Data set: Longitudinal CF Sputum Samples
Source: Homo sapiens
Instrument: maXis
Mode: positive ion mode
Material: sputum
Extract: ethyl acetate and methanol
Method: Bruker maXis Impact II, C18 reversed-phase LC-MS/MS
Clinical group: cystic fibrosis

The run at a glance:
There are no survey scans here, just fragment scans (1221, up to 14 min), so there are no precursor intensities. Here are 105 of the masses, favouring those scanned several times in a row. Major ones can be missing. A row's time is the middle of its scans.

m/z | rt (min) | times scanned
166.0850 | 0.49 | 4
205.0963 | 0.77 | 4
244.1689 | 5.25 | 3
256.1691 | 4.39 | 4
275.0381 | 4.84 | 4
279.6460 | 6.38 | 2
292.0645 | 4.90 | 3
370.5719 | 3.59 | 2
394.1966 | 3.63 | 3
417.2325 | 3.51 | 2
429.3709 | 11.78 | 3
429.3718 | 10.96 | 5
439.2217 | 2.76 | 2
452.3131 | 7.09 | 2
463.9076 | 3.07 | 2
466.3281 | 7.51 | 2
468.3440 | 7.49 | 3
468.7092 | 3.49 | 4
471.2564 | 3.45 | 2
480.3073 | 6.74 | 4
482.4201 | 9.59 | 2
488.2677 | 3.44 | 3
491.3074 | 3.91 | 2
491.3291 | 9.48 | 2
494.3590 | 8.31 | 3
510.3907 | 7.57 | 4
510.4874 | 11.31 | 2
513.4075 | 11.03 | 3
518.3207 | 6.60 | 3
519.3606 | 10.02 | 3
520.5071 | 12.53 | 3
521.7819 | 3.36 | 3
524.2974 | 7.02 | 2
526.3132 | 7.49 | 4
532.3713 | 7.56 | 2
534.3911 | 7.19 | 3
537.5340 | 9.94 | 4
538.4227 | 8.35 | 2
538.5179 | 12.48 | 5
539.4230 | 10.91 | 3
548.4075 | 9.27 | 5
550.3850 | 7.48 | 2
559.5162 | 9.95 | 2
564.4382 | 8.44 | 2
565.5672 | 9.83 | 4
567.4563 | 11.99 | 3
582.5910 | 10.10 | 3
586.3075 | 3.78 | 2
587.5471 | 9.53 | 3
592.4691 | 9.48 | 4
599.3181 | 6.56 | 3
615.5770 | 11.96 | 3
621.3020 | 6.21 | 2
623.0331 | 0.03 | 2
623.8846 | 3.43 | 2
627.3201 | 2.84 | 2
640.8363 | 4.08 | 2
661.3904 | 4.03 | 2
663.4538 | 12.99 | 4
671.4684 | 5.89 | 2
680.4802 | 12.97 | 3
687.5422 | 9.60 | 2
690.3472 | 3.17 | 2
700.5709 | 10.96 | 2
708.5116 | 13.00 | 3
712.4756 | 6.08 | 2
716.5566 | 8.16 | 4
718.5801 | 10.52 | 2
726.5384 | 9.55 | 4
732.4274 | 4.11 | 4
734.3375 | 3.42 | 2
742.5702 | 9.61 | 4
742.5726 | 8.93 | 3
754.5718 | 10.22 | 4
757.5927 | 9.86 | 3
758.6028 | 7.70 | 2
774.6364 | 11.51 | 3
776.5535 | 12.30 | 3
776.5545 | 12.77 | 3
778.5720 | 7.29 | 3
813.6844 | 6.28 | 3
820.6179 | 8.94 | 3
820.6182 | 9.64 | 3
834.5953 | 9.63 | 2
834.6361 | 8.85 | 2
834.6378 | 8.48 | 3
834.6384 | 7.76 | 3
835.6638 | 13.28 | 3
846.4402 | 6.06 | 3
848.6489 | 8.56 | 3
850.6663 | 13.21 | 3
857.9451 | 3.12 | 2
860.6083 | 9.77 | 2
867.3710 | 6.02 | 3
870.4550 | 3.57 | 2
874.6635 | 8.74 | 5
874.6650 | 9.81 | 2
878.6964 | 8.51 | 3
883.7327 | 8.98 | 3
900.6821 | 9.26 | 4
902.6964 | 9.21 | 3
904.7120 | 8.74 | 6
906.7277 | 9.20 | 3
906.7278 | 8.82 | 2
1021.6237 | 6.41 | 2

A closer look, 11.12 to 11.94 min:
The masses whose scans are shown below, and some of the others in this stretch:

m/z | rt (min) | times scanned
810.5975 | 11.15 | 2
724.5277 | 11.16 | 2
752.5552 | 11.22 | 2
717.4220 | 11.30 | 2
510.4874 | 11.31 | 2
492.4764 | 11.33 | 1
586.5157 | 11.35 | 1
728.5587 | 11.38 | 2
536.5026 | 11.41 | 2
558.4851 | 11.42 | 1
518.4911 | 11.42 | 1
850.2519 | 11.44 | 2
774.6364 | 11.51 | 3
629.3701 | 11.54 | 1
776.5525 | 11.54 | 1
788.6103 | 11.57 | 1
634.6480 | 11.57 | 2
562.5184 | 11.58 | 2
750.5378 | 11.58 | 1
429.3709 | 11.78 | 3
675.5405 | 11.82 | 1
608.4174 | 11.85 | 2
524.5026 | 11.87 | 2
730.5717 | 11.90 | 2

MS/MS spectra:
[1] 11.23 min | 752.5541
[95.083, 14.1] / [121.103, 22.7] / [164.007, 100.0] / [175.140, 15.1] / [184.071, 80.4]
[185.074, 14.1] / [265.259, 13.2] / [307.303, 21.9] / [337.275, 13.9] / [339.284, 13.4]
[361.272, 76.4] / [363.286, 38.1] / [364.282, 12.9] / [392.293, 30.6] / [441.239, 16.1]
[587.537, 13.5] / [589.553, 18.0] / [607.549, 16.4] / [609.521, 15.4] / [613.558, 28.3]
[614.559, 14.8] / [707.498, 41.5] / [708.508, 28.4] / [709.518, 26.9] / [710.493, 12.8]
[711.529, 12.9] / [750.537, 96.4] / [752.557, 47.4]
Tentative composition C41H80NNaO7P+. Confidence 0.58.
Assigned peaks: 752.557 C41H80NNaO7P+ (precursor) | 614.559 C37H77NO3P+ (C4H3NaO4 lost) | 589.553 C39H73O3+ (C2H7NNaO4P lost) | 587.537 C39H71O3+ | 392.293 C27H38NO+ | 364.282 C22H38NO3+ | 361.272 C23H37O3+ | 339.284 C19H40NaO3+ | 337.275 C24H35N+• | 164.007 C2H8NNaO4P+

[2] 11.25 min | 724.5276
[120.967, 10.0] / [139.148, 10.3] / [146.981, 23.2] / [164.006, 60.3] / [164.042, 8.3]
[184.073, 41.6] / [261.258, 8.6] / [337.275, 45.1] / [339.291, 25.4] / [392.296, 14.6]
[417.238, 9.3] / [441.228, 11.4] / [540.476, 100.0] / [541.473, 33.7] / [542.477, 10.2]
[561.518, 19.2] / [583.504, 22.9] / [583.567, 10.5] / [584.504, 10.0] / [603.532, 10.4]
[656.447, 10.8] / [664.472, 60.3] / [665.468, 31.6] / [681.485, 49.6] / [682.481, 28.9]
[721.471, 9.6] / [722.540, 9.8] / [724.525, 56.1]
Tentative composition C41H75NO7P+. This scan alone may not settle the call. Confidence 0.88.
Assigned peaks: 724.525 C41H75NO7P+ (precursor) | 603.532 C39H71O4+ (C2H4NO3P lost) | 583.567 C40H73NO+• | 583.504 C39H67O3+ (C2H8NO4P lost) | 561.518 C37H69O3+ (C4H6NO4P lost) | 540.476 C36H62NO2+ (C5H13O5P lost) | 417.238 C21H38O6P+ | 339.291 C24H37N+• | 337.275 C24H35N+• | 139.148 C10H19+ | 120.967 C2H2O4P+

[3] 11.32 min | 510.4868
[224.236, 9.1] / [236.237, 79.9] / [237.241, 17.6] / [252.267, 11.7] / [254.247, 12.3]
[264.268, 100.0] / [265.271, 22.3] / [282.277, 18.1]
ceramide; Cer 32:1;O2; C32H63NO3; [M+H]+.
Assigned peaks: 282.277 C18H36NO+ | 254.247 C16H32NO+ | 252.267 C17H34N+ | 236.237 C16H30N+ | 224.236 C15H30N+

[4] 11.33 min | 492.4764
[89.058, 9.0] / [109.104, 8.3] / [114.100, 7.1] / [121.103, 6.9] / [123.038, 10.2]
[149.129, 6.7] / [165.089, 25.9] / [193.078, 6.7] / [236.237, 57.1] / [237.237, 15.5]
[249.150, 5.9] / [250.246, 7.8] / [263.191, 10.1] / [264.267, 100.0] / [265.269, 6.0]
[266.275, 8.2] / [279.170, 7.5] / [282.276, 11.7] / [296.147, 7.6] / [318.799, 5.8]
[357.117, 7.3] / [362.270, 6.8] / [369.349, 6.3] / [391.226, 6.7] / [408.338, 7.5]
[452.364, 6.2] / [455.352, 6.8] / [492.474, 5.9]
Lipid: Cer 32:1;O2 (C32H63NO3, [M+H-H2O]+). Only the total of carbons and double bonds is known.
Assigned peaks: 492.474 C32H62NO2+ (precursor) | 282.276 C18H36NO+ | 264.267 C18H34N+ | 236.237 C16H30N+ | 165.089 C10H13O2+

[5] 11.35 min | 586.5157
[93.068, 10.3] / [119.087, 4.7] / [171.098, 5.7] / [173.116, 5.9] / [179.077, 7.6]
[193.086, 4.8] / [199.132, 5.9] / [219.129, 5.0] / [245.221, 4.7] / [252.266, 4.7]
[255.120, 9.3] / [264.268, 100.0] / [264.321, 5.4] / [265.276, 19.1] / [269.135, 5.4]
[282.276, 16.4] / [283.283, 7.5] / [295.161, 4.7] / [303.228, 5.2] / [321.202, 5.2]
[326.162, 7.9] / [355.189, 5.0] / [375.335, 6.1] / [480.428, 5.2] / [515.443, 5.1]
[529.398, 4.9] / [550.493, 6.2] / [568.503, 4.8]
Tentative composition C38H68NO3+.

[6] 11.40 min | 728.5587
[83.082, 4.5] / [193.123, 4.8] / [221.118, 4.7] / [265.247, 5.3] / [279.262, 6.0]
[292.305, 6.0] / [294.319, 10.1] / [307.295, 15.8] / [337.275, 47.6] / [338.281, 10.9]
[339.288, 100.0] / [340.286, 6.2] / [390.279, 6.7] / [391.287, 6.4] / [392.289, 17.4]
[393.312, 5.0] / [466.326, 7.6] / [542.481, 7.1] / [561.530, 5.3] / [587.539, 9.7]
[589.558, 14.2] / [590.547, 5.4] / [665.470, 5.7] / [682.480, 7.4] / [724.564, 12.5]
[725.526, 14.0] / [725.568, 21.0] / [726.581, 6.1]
Ion C41H79NO7P+, likely [M+H]+ of C41H78NO7P; structure open. Confidence 0.92.
Assigned peaks: 590.547 C38H72NO3+ (C3H7O4P lost) | 561.530 C34H74O3P+ (C7H5NO4 lost) | 466.326 C23H49NO6P+ | 392.289 C20H43NO4P+ | 339.288 C21H39O3+ | 337.275 C24H35N+•

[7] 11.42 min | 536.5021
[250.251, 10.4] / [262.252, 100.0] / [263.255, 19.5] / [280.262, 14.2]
A weak lead: Cer 34:2;O2, C34H65NO3, [M+H]+. Confidence 0.54.
Assigned peaks: 280.262 C18H34NO+ | 262.252 C18H32N+ | 250.251 C17H32N+

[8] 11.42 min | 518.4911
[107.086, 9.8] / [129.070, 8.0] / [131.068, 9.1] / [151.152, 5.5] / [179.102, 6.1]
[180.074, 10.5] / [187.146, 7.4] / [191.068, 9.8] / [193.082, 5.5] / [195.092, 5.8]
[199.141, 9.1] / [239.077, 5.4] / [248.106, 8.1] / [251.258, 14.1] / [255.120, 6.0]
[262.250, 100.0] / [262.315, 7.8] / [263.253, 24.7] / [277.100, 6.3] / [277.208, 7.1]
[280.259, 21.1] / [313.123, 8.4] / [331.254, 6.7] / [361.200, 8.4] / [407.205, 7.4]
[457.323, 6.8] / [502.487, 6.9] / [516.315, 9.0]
Comes out with scan 7, and together they fit one molecule, C34H65NO3, as [M+H]+ there and [M+H-H2O]+ here. So this ion is probably C34H64NO2+.
Assigned peaks: 262.250 C18H32N+ | 187.146 C14H19+ | 129.070 C10H9+ | 107.086 C8H11+

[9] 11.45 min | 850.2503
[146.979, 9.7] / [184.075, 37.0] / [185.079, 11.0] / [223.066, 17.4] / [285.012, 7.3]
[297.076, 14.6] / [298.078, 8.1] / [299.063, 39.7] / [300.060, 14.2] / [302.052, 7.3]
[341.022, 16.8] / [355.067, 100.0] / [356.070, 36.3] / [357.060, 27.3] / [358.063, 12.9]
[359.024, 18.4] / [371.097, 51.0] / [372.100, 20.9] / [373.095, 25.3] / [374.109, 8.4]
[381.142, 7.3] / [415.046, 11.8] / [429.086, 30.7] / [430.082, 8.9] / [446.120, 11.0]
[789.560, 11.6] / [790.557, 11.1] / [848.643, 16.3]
Likely siloxane background ion. This scan alone may not settle the call. Confidence 0.93.

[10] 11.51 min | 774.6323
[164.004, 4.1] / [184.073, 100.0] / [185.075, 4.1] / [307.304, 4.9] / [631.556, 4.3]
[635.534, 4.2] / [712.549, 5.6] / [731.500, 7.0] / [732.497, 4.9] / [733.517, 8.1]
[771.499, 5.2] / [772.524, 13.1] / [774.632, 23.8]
A weak lead: PC O-36:1, C44H88NO7P, [M+H]+. Confidence 0.69.
Assigned peaks: 774.632 C44H89NO7P+ (precursor) | 635.534 C36H76O6P+ (C8H13NO lost)

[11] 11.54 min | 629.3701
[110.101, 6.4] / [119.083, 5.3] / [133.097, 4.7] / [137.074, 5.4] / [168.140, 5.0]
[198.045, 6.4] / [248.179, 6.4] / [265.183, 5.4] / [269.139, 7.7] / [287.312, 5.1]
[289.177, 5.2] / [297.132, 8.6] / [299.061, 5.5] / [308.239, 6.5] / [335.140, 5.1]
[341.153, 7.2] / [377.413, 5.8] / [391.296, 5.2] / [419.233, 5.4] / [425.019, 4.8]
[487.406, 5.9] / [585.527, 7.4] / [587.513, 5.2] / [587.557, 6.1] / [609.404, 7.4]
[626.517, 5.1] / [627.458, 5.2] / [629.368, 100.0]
Tentative composition C38H55NaO4P+. This ion alone may not settle the call.

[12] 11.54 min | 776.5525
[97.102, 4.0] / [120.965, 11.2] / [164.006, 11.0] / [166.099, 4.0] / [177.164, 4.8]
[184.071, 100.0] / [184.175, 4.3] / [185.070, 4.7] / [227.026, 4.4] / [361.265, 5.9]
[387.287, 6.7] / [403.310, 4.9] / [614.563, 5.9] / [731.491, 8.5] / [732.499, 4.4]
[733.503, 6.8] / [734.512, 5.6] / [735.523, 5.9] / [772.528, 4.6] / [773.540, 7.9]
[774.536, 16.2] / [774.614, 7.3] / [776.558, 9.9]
Tentative composition C45H79NO7P+. Confidence 0.81. Class: Glycerophospholipids. This scan alone may not settle the call.
Assigned peaks: 776.558 C45H79NO7P+ (precursor) | 735.523 C43H76O7P+ (C2H3N lost) | 614.563 C44H72N+ | 387.287 C25H39O3+

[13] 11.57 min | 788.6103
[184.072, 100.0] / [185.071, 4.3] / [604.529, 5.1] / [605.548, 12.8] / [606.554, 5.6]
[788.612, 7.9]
Lipid: PC 36:1 (C44H86NO8P, [M+H]+).

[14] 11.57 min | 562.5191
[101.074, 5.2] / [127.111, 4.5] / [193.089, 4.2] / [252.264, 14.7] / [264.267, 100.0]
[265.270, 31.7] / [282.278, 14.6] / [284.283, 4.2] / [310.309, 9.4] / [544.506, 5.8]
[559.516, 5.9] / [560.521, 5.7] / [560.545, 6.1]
The fragments point to ceramide: Cer 18:1;O2/18:2, C36H67NO3, [M+H]+. Double-bond positions are not determined.
Assigned peaks: 544.506 C36H66NO2+ (H2O lost) | 310.309 C20H40NO+ | 282.278 C18H36NO+ | 264.267 C18H34N+ | 127.111 C8H15O+

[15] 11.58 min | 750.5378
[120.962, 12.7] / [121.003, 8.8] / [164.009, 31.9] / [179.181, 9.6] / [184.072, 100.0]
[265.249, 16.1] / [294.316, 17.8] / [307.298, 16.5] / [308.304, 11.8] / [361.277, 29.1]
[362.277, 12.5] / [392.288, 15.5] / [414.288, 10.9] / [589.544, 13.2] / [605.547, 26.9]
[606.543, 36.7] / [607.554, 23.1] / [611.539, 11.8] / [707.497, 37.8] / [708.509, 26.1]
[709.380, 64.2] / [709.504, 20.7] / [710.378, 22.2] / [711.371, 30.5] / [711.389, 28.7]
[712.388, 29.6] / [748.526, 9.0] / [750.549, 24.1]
Ion formula C43H77NO7P+; adduct and structure open. This scan alone may not settle the call. Confidence 0.92.
Assigned peaks: 707.497 C41H72O7P+ (C2H5N lost) | 611.539 C41H71O3+ (C2H6NO4P lost) | 606.543 C38H72NO4+ (C5H5O3P lost) | 605.547 C39H73O4+ (C4H4NO3P lost) | 392.288 C20H43NO4P+ | 362.277 C19H41NO3P+ | 307.298 C21H39O+ | 164.009 C4H7NO4P+

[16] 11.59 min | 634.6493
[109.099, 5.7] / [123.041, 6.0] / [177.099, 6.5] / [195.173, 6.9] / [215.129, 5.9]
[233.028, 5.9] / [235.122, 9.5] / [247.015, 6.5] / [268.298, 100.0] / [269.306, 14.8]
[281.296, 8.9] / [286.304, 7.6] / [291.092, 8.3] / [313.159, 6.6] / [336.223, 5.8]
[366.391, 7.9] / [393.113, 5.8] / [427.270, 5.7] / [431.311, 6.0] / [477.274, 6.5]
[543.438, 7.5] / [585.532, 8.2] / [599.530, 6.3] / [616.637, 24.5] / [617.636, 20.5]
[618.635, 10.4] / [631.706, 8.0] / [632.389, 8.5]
Ion formula C42H84NO2+; adduct and structure open. Confidence 0.98.
Assigned peaks: 616.637 C42H82NO+ (H2O lost) | 268.298 C18H38N+ | 195.173 C13H23O+

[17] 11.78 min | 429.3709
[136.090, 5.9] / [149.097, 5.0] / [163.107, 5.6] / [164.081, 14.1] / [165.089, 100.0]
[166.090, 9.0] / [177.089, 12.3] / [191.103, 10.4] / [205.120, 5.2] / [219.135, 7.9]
Ion formula C29H49O2+; adduct and structure open. Confidence 0.99.
Assigned peaks: 205.120 C13H17O2+ | 177.089 C11H13O2+ | 165.089 C10H13O2+

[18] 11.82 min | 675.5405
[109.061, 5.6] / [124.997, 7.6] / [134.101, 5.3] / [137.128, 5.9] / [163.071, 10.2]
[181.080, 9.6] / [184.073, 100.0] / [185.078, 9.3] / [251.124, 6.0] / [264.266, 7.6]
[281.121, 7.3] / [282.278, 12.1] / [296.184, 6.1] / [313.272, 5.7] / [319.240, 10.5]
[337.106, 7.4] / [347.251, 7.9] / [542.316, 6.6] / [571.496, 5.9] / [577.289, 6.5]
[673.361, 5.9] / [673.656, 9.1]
[M+H]+ of SM 32:1;O2, C37H75N2O6P (rule-based lipid annotation). Sum composition; the individual chains are not resolved.
Assigned peaks: 319.240 C24H31+ | 313.272 C19H37O3+ | 282.278 C18H36NO+ | 264.266 C18H34N+ | 124.997 C4HN2O3+

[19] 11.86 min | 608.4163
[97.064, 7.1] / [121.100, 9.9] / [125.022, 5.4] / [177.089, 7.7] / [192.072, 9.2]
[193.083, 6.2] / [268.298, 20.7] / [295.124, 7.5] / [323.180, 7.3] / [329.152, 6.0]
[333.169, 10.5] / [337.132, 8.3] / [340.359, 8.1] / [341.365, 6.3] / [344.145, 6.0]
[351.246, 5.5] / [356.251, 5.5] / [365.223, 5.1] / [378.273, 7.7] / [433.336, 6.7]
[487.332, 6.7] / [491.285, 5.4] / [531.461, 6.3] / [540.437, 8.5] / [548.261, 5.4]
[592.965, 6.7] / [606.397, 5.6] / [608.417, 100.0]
Tentative composition C36H60NNaO3P+. This ion alone may not settle the call.

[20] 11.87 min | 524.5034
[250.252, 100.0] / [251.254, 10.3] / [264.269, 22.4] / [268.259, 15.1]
Tentative composition C33H66NO3+. This scan alone may not settle the call. Confidence 0.81.
Assigned peaks: 250.252 C17H32N+

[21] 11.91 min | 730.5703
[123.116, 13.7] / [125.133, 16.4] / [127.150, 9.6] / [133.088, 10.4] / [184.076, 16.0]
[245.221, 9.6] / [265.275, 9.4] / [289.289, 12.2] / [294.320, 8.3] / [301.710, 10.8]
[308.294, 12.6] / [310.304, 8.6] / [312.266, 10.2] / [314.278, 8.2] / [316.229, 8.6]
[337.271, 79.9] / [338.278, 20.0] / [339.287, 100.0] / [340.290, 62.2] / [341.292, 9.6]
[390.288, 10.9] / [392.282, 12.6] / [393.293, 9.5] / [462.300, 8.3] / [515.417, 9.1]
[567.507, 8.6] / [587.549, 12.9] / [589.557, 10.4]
Tentative composition C41H81NO7P+. Confidence 0.75.
Assigned peaks: 587.549 C36H76O3P+ (C5H5NO4 lost) | 567.507 C39H67O2+ | 515.417 C30H60O4P+ | 339.287 C21H39O3+ | 338.278 C17H41NO3P+ | 337.271 C21H37O3+ | 312.266 C22H34N+ | 308.294 C20H38NO+ | 123.116 C9H15+

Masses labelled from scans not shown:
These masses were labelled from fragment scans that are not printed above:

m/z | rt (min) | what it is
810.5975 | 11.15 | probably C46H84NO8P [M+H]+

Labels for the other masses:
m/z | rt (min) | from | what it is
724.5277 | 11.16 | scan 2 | tentatively C41H75NO7P+
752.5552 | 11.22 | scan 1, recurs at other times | tentatively C41H80NNaO7P+ (perhaps background, or a peak's tail)
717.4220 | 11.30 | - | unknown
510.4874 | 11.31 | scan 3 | Cer 32:1;O2, C32H63NO3 [M+H]+
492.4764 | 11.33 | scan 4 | Cer 32:1;O2, C32H63NO3 [M+H-H2O]+
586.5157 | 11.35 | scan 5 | tentatively C38H68NO3+
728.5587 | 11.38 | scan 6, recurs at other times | probably C41H78NO7P [M+H]+ (perhaps background, or a peak's tail)
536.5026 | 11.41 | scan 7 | tentatively Cer 34:2;O2, C34H65NO3 [M+H]+
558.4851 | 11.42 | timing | probably [M+Na]+ of the molecule that gives 536.5026 (tentatively Cer 34:2;O2)
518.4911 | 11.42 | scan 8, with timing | probably [M+H-H2O]+ of the molecule that gives 536.5026 (tentatively Cer 34:2;O2)
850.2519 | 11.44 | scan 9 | probably a siloxane background ion
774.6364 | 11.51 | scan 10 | tentatively PC O-36:1, C44H88NO7P [M+H]+
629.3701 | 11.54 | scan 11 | tentatively C38H55NaO4P+
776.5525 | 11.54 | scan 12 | tentatively C45H79NO7P+
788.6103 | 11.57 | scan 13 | PC 36:1, C44H86NO8P [M+H]+
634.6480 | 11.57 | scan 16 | C42H84NO2+
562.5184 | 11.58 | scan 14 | Cer 18:1;O2/18:2, C36H67NO3 [M+H]+
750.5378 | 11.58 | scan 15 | probably C43H77NO7P+
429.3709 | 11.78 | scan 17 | C29H49O2+
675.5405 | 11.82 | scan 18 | SM 32:1;O2, C37H75N2O6P [M+H]+
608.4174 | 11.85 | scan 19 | tentatively C36H60NNaO3P+
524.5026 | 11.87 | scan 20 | tentatively C33H66NO3+
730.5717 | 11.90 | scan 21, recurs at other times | tentatively C41H81NO7P+ (perhaps background, or a peak's tail)

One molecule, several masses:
- At 11.41 min, 3 masses probably come from one molecule, tentatively Cer 34:2;O2 (C34H65NO3): 536.5026 [M+H]+, 558.4851 [M+Na]+ and 518.4911 [M+H-H2O]+.